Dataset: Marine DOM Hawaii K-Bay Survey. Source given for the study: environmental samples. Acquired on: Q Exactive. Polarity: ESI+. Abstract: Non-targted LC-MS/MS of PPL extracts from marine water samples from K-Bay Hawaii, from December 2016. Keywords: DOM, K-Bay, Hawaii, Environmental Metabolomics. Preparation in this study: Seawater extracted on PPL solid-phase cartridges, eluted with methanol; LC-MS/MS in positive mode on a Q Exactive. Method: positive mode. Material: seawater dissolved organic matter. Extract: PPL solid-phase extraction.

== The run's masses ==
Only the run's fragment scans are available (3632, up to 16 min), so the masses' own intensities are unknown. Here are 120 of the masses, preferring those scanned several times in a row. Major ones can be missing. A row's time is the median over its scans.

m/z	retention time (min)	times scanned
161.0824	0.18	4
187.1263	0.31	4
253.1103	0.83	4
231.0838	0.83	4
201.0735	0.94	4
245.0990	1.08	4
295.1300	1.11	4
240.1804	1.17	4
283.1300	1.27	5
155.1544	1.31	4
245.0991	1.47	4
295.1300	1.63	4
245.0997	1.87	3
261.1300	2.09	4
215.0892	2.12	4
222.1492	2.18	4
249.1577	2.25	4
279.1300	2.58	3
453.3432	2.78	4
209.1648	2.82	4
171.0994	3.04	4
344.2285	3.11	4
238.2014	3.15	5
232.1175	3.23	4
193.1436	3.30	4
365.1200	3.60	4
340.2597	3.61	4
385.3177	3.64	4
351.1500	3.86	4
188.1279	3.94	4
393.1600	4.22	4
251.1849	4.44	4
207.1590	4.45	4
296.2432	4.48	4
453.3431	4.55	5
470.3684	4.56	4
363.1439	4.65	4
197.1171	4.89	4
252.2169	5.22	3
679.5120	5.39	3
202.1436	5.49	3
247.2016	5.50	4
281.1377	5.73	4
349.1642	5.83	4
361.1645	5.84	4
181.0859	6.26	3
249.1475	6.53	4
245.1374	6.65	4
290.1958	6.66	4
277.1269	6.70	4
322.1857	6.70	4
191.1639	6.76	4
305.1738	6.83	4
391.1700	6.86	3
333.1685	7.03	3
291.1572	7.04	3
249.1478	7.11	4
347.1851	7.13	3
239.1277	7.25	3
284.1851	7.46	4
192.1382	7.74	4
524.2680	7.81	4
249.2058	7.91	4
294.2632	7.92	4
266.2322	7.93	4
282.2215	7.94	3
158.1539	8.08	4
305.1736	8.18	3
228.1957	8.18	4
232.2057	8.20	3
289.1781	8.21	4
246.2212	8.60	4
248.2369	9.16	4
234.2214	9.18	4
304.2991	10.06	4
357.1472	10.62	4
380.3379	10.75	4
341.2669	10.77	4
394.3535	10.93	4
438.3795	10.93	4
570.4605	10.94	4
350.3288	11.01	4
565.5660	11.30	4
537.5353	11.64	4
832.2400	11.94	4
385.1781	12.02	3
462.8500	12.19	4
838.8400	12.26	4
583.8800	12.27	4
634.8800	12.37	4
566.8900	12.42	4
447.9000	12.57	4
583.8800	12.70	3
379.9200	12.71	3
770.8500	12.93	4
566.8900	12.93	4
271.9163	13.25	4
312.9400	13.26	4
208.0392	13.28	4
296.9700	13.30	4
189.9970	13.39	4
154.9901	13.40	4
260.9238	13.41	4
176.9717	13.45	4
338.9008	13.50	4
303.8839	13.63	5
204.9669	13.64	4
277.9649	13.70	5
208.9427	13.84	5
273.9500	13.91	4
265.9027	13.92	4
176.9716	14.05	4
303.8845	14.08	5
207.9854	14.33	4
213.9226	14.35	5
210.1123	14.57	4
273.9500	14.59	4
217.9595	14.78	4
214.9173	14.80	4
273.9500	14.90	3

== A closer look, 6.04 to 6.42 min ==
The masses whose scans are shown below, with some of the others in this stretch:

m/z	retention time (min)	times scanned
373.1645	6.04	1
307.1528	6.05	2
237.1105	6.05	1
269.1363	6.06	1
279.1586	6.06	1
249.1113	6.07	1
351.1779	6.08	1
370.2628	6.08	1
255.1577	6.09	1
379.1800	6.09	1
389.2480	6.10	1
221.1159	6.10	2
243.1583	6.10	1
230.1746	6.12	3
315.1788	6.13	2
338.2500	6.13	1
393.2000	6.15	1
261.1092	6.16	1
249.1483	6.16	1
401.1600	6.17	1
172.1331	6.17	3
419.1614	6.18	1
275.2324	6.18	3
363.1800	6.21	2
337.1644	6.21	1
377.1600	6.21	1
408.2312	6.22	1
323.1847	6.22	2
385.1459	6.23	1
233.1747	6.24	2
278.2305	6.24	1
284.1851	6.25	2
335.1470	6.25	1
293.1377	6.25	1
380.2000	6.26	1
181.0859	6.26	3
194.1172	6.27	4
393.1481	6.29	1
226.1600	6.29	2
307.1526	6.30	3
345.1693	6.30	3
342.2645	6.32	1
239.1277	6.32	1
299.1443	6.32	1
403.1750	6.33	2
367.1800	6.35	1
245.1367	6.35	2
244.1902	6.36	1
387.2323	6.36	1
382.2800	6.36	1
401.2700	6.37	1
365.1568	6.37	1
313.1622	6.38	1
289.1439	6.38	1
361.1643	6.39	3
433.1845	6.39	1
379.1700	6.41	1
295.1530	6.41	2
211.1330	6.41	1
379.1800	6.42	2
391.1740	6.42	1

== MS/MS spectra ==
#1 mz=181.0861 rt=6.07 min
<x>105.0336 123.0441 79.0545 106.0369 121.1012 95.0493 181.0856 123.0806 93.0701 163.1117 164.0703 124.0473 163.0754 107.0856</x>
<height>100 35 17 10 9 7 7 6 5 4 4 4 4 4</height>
Composition C10H13O3+; not identified further. Likely class: Benzene and substituted derivatives.
Fragment ions: 181.0856 C10H13O3+ (precursor) | 123.0806 C8H11O+ | 123.0441 C7H7O2+ | 105.0336 C7H5O+ | 95.0493 C6H7O+ | 93.0701 C7H9+ | 79.0545 C6H7+

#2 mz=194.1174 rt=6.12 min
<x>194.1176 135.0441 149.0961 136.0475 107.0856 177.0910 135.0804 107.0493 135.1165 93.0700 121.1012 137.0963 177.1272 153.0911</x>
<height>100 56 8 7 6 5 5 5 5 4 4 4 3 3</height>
Composition C11H16NO2+; not identified further.
Fragment ions: 194.1176 C11H16NO2+ (precursor) | 177.0910 C11H13O2+ | 153.0911 C9H13O2+ | 149.0961 C10H13O+ | 137.0963 C9H13O+ | 135.1165 C10H15+ | 135.0804 C9H11O+ | 135.0441 C8H7O2+ | 121.1012 C9H13+ | 107.0856 C8H11+ | 107.0493 C7H7O+ | 93.0700 C7H9+

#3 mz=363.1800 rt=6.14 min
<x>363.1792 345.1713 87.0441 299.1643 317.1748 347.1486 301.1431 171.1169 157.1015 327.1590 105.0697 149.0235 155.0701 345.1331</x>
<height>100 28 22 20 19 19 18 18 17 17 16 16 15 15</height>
Likely formula C20H26O6 ([M+H]+, ion C20H27O6+).
Fragment ions: 363.1792 C20H27O6+ (precursor) | 347.1486 C19H23O6+ | 345.1713 C20H25O5+ | 327.1590 C20H23O4+ | 317.1748 C19H25O4+ | 301.1431 C18H21O4+ | 299.1643 C19H23O3+ | 171.1169 C13H15+ | 157.1015 C12H13+ | 155.0701 C8H11O3+ | 149.0235 C8H5O3+ | 105.0697 C8H9+ | 87.0441 C4H7O2+

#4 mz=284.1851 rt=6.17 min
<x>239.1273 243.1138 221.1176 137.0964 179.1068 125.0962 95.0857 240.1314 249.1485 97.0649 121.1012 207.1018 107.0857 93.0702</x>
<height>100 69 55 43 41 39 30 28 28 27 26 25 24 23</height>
Likely formula C15H22O4 ([M+NH4]+, ion C15H26NO4+).
Fragment ions: 249.1485 C15H21O3+ | 239.1273 C13H19O4+ | 221.1176 C13H17O3+ | 207.1018 C12H15O3+ | 179.1068 C11H15O2+ | 137.0964 C9H13O+ | 125.0962 C8H13O+ | 121.1012 C9H13+ | 107.0857 C8H11+ | 97.0649 C6H9O+ | 95.0857 C7H11+ | 93.0702 C7H9+

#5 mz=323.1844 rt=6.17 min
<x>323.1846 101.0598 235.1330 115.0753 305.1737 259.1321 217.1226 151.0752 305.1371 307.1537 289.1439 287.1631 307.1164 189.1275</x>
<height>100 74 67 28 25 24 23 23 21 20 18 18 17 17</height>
Ion formula probably C18H27O5+.
Fragment ions: 323.1846 C18H27O5+ (precursor) | 307.1537 C17H23O5+ | 305.1737 C18H25O4+ | 289.1439 C17H21O4+ | 287.1631 C18H23O3+ | 259.1321 C16H19O3+ | 235.1330 C14H19O3+ | 217.1226 C14H17O2+ | 189.1275 C13H17O+ | 151.0752 C9H11O2+ | 115.0753 C6H11O2+ | 101.0598 C5H9O2+

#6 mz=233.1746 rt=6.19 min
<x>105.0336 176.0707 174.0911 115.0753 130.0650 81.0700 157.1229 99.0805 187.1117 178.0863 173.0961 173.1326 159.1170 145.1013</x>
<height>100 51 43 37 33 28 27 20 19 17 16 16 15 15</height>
Ion formula probably C12H25O4+. This spectrum alone may not be enough to confirm it.

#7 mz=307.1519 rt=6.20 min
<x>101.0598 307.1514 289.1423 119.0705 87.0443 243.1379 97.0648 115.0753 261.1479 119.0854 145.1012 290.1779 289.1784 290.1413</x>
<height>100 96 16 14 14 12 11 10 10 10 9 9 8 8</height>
Ion formula probably C15H24NaO5+. A better scan would help confirm this.
Fragment ions: 307.1514 C15H24NaO5+ (precursor) | 289.1423 C15H22NaO4+ | 261.1479 C14H22NaO3+ | 145.1012 C11H13+ | 119.0854 C9H11+ | 119.0705 C5H11O3+ | 115.0753 C6H11O2+ | 101.0598 C5H9O2+ | 97.0648 C6H9O+ | 87.0443 C4H7O2+

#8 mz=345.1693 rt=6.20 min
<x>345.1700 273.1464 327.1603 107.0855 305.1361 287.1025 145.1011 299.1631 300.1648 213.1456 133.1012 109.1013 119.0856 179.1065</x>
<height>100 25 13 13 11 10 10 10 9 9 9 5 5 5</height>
Composition C20H25O5+; not identified further.
Chance of each structure for C20H24O5 [M+H]+: CC1CC2(C)C(CC3OC34C(C)C3(C)OC3C3OC324)C2=C1C(=O)OC2: 6% | Eriocalyxin A, CC1C(=O)C23CC1CCC2C1(COC3=O)C(=O)C=CC(C)(C)C1C=O: 4% | CC(C)C1CC2OC23C2(C)CCC4=C(COC4=O)C2CC2OC23C1=O: 3% | not listed: 87%
Fragment ions: 345.1700 C20H25O5+ (precursor) | 327.1603 C20H23O4+ | 299.1631 C19H23O3+ | 179.1065 C11H15O2+ | 145.1011 C11H13+ | 133.1012 C10H13+ | 119.0856 C9H11+ | 109.1013 C8H13+ | 107.0855 C8H11+

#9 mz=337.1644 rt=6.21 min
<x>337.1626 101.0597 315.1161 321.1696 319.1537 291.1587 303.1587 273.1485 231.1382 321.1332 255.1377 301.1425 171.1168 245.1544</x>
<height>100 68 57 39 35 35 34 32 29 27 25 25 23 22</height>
Likely formula C18H24O6 ([M+H]+, ion C18H25O6+).
Fragment ions: 337.1626 C18H25O6+ (precursor) | 321.1332 C17H21O6+ | 319.1537 C18H23O5+ | 301.1425 C18H21O4+ | 291.1587 C17H23O4+ | 273.1485 C17H21O3+ | 255.1377 C17H19O2+ | 245.1544 C16H21O2+ | 231.1382 C15H19O2+ | 171.1168 C13H15+ | 101.0597 C5H9O2+

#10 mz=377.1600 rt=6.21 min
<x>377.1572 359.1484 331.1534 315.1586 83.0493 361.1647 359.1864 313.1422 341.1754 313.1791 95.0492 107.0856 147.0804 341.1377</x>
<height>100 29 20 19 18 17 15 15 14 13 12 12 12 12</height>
Composition C20H25O7+; not identified further.
Fragment ions: 377.1572 C20H25O7+ (precursor) | 359.1484 C20H23O6+ | 341.1377 C20H21O5+ | 331.1534 C19H23O5+ | 315.1586 C19H23O4+ | 313.1422 C19H21O4+ | 147.0804 C10H11O+ | 107.0856 C8H11+ | 95.0492 C6H7O+ | 83.0493 C5H7O+

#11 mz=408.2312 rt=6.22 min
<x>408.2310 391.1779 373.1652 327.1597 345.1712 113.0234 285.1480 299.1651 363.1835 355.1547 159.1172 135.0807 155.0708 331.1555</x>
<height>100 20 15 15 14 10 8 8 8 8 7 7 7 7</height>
By mass alone: 159.1172 C12H15+, 155.0708 C8H11O3+, 113.0234 C5H5O3+.

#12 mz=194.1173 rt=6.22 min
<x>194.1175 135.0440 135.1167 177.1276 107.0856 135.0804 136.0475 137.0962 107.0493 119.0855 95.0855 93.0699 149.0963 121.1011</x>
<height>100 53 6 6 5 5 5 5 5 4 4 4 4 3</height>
Composition C11H16NO2+; not identified further.
Fragment ions: 194.1175 C11H16NO2+ (precursor) | 149.0963 C10H13O+ | 137.0962 C9H13O+ | 135.1167 C10H15+ | 135.0804 C9H11O+ | 135.0440 C8H7O2+ | 121.1011 C9H13+ | 119.0855 C9H11+ | 107.0856 C8H11+ | 107.0493 C7H7O+ | 95.0855 C7H11+ | 93.0699 C7H9+

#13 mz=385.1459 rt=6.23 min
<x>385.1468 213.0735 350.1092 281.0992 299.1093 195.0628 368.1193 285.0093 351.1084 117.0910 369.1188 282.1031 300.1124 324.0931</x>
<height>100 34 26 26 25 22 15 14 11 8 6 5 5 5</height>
[M+Na]+ of C16H26O9; a weak lead is CC(O)CC(=O)OC(C)CC(=O)OC(C)CC(=O)OC(C)CC(=O)O or something close to it. Likely class: Carboxylic acids and derivatives.
Chance of each structure for C16H26O9 [M+Na]+: CC(O)CC(=O)OC(C)CC(=O)OC(C)CC(=O)OC(C)CC(=O)O: 32% | CC(=O)CC(=O)OCC(CCOC(=O)CC(C)O)OC(=O)CC(C)O: 3% | not listed: 65%
Fragment ions: 385.1468 C16H26NaO9+ (precursor) | 299.1093 C12H20NaO7+ | 281.0992 C12H18NaO6+ | 213.0735 C8H14NaO5+ | 195.0628 C8H12NaO4+ | 117.0910 C6H13O2+

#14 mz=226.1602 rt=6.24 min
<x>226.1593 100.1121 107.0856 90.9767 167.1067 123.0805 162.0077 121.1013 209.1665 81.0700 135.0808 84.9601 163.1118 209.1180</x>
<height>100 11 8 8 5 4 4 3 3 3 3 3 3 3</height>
By mass alone: 121.1013 C9H13+, 107.0856 C8H11+, 81.0700 C6H9+.

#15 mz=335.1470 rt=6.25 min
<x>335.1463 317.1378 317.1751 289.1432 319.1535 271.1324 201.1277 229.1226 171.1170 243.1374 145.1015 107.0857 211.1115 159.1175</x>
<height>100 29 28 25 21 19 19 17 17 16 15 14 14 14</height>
Ion formula probably C16H24NaO6+.
Fragment ions: 335.1463 C16H24NaO6+ (precursor) | 317.1378 C16H22NaO5+ | 289.1432 C15H22NaO4+ | 271.1324 C15H20NaO3+ | 229.1226 C15H17O2+ | 211.1115 C15H15O+ | 201.1277 C14H17O+ | 171.1170 C13H15+ | 159.1175 C12H15+ | 145.1015 C11H13+ | 107.0857 C8H11+

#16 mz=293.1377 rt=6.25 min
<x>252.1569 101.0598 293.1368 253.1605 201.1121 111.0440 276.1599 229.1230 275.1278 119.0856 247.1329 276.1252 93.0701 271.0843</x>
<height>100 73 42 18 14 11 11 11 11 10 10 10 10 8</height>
Ion formula probably C16H21O5+. A better scan would help confirm this.
Fragment ions: 293.1368 C16H21O5+ (precursor) | 275.1278 C16H19O4+ | 247.1329 C15H19O3+ | 229.1230 C15H17O2+ | 201.1121 C10H17O4+ | 119.0856 C9H11+ | 111.0440 C6H7O2+ | 101.0598 C5H9O2+ | 93.0701 C7H9+

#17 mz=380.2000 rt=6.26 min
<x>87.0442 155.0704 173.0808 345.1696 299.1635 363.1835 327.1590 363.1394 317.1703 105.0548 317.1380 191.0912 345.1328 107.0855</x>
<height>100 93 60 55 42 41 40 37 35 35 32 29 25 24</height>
By mass alone: 107.0855 C8H11+, 105.0548 C4H9O3+, 87.0442 C4H7O2+.

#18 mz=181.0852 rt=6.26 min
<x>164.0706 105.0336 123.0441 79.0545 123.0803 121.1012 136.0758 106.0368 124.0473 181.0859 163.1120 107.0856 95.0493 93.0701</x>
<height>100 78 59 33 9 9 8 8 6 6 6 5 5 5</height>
Likely formula C10H12O3 ([M+H]+, ion C10H13O3+). Likely class: Benzene and substituted derivatives.
Chance of each structure for C10H12O3 [M+H]+: 2-hydroxypropyl benzoate, CC(O)COC(=O)c1ccccc1: 28% | 1-hydroxypropan-2-yl benzoate, CC(CO)OC(=O)c1ccccc1: 16% | 3-hydroxypropyl benzoate, O=C(OCCCO)c1ccccc1: 5% | not listed: 51%
Fragment ions: 181.0859 C10H13O3+ (precursor) | 123.0803 C8H11O+ | 123.0441 C7H7O2+ | 107.0856 C8H11+ | 105.0336 C7H5O+ | 95.0493 C6H7O+ | 93.0701 C7H9+ | 79.0545 C6H7+

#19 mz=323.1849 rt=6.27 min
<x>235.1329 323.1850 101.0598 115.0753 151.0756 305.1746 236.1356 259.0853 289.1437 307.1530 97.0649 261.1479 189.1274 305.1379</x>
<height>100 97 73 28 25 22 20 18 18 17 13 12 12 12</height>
Ion formula probably C18H27O5+.
Fragment ions: 323.1850 C18H27O5+ (precursor) | 307.1530 C17H23O5+ | 305.1746 C18H25O4+ | 289.1437 C17H21O4+ | 261.1479 C16H21O3+ | 235.1329 C14H19O3+ | 189.1274 C13H17O+ | 151.0756 C9H11O2+ | 115.0753 C6H11O2+ | 101.0598 C5H9O2+ | 97.0649 C6H9O+

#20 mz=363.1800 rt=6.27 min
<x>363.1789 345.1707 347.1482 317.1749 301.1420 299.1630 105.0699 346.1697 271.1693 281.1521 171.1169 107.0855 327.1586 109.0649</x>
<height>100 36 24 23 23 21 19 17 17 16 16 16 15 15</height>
Composition C20H27O6+; not identified further.
Fragment ions: 363.1789 C20H27O6+ (precursor) | 347.1482 C19H23O6+ | 345.1707 C20H25O5+ | 327.1586 C20H23O4+ | 317.1749 C19H25O4+ | 301.1420 C18H21O4+ | 299.1630 C19H23O3+ | 281.1521 C19H21O2+ | 271.1693 C18H23O2+ | 171.1169 C13H15+ | 109.0649 C7H9O+ | 107.0855 C8H11+ | 105.0699 C8H9+

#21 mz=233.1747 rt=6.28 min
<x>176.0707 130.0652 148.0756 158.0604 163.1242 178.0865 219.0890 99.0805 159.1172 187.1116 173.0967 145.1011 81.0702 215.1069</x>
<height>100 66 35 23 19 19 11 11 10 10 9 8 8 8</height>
By mass alone: 130.0652 C9H8N+.

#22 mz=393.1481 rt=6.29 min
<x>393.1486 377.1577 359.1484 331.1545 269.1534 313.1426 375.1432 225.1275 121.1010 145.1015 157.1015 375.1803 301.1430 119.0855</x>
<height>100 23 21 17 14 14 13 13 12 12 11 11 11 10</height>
By mass alone: 157.1015 C12H13+, 145.1015 C11H13+, 121.1010 C9H13+, 119.0855 C9H11+.

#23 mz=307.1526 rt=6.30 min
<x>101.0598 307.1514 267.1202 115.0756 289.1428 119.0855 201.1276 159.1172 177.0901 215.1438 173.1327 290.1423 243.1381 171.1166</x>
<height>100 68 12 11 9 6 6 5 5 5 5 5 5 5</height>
Ion formula probably C15H24NaO5+.
Fragment ions: 307.1514 C15H24NaO5+ (precursor) | 289.1428 C15H22NaO4+ | 267.1202 C12H20NaO5+ | 215.1438 C15H19O+ | 201.1276 C14H17O+ | 177.0901 C11H13O2+ | 173.1327 C13H17+ | 171.1166 C13H15+ | 159.1172 C12H15+ | 119.0855 C9H11+ | 115.0756 C6H11O2+ | 101.0598 C5H9O2+

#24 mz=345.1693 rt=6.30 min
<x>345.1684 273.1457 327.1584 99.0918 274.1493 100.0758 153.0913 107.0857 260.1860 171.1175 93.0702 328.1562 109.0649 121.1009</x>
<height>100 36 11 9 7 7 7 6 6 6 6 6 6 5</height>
Composition C20H25O5+; not identified further.

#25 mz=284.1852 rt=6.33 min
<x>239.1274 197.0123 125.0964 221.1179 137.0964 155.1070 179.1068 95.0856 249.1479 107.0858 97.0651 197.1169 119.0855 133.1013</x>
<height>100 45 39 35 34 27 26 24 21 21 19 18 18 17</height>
Likely formula C15H22O4 ([M+NH4]+, ion C15H26NO4+). A better scan would help confirm this.
Fragment ions: 249.1479 C15H21O3+ | 239.1274 C13H19O4+ | 221.1179 C13H17O3+ | 197.1169 C11H17O3+ | 179.1068 C11H15O2+ | 155.1070 C9H15O2+ | 137.0964 C9H13O+ | 133.1013 C10H13+ | 125.0964 C8H13O+ | 119.0855 C9H11+ | 107.0858 C8H11+ | 97.0651 C6H9O+ | 95.0856 C7H11+

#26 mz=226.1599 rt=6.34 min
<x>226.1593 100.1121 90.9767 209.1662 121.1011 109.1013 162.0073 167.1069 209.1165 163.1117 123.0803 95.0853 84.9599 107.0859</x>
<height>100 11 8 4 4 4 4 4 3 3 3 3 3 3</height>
By mass alone: 121.1011 C9H13+, 107.0859 C8H11+, 95.0853 C7H11+.

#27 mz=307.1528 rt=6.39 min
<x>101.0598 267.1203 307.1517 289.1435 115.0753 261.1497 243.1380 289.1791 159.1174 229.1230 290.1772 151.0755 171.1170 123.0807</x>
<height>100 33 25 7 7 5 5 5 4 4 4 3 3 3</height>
Ion formula probably C15H24NaO5+.
Fragment ions: 307.1517 C15H24NaO5+ (precursor) | 267.1203 C12H20NaO5+ | 159.1174 C12H15+ | 115.0753 C6H11O2+ | 101.0598 C5H9O2+

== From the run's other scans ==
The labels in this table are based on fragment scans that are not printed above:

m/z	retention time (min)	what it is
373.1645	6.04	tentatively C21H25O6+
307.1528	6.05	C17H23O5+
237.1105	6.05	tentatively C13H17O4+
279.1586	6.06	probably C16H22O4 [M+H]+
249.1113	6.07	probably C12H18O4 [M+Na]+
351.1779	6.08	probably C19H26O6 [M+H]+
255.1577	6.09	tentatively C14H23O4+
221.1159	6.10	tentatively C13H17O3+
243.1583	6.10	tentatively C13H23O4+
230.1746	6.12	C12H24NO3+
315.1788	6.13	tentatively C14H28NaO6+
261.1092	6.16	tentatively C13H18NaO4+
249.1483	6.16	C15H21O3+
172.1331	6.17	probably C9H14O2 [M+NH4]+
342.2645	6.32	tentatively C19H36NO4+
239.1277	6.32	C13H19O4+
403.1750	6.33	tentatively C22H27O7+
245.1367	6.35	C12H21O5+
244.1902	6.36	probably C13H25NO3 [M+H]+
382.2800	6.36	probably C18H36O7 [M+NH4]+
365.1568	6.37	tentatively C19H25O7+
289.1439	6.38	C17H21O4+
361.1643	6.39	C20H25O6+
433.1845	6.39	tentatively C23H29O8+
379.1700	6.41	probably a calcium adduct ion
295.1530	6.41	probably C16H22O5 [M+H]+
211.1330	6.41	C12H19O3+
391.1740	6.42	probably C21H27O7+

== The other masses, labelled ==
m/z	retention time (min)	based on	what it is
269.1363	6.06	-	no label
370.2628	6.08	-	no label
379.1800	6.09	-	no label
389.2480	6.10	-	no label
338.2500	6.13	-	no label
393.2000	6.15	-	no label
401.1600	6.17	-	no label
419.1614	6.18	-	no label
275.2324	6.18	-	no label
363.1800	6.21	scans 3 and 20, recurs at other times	probably C20H26O6 [M+H]+ (perhaps background, or a peak's tail)
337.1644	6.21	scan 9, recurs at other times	probably C18H24O6 [M+H]+ (perhaps background, or a peak's tail)
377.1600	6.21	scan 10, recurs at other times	C20H25O7+ (perhaps background, or a peak's tail)
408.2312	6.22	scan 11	no label
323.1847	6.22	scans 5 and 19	tentatively C18H27O5+
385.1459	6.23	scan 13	tentatively CC(O)CC(=O)OC(C)CC(=O)OC(C)CC(=O)OC(C)CC(=O)O or an isomer, C16H26O9 [M+Na]+
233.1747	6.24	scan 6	tentatively C12H25O4+
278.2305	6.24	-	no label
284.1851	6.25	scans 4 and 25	probably C15H22O4 [M+NH4]+
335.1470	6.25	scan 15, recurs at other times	tentatively C16H24NaO6+ (perhaps background, or a peak's tail)
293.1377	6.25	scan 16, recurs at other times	tentatively C16H21O5+ (perhaps background, or a peak's tail)
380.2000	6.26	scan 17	no label
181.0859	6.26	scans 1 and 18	probably C10H12O3 [M+H]+
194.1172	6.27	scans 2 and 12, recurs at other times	C11H16NO2+ (perhaps background, or a peak's tail)
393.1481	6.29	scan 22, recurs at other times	no label (perhaps background, or a peak's tail)
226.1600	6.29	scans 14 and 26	no label
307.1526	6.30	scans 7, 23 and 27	tentatively C15H24NaO5+
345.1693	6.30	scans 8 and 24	C20H25O5+
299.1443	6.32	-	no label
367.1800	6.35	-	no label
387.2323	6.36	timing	probably [M+Na]+ of the molecule that gives 382.2800 (C18H36O7)
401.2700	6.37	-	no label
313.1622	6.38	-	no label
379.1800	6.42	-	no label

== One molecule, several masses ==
- At 6.36 min, 2 masses probably come from one molecule, C18H36O7: 382.2800 [M+NH4]+ and 387.2323 [M+Na]+.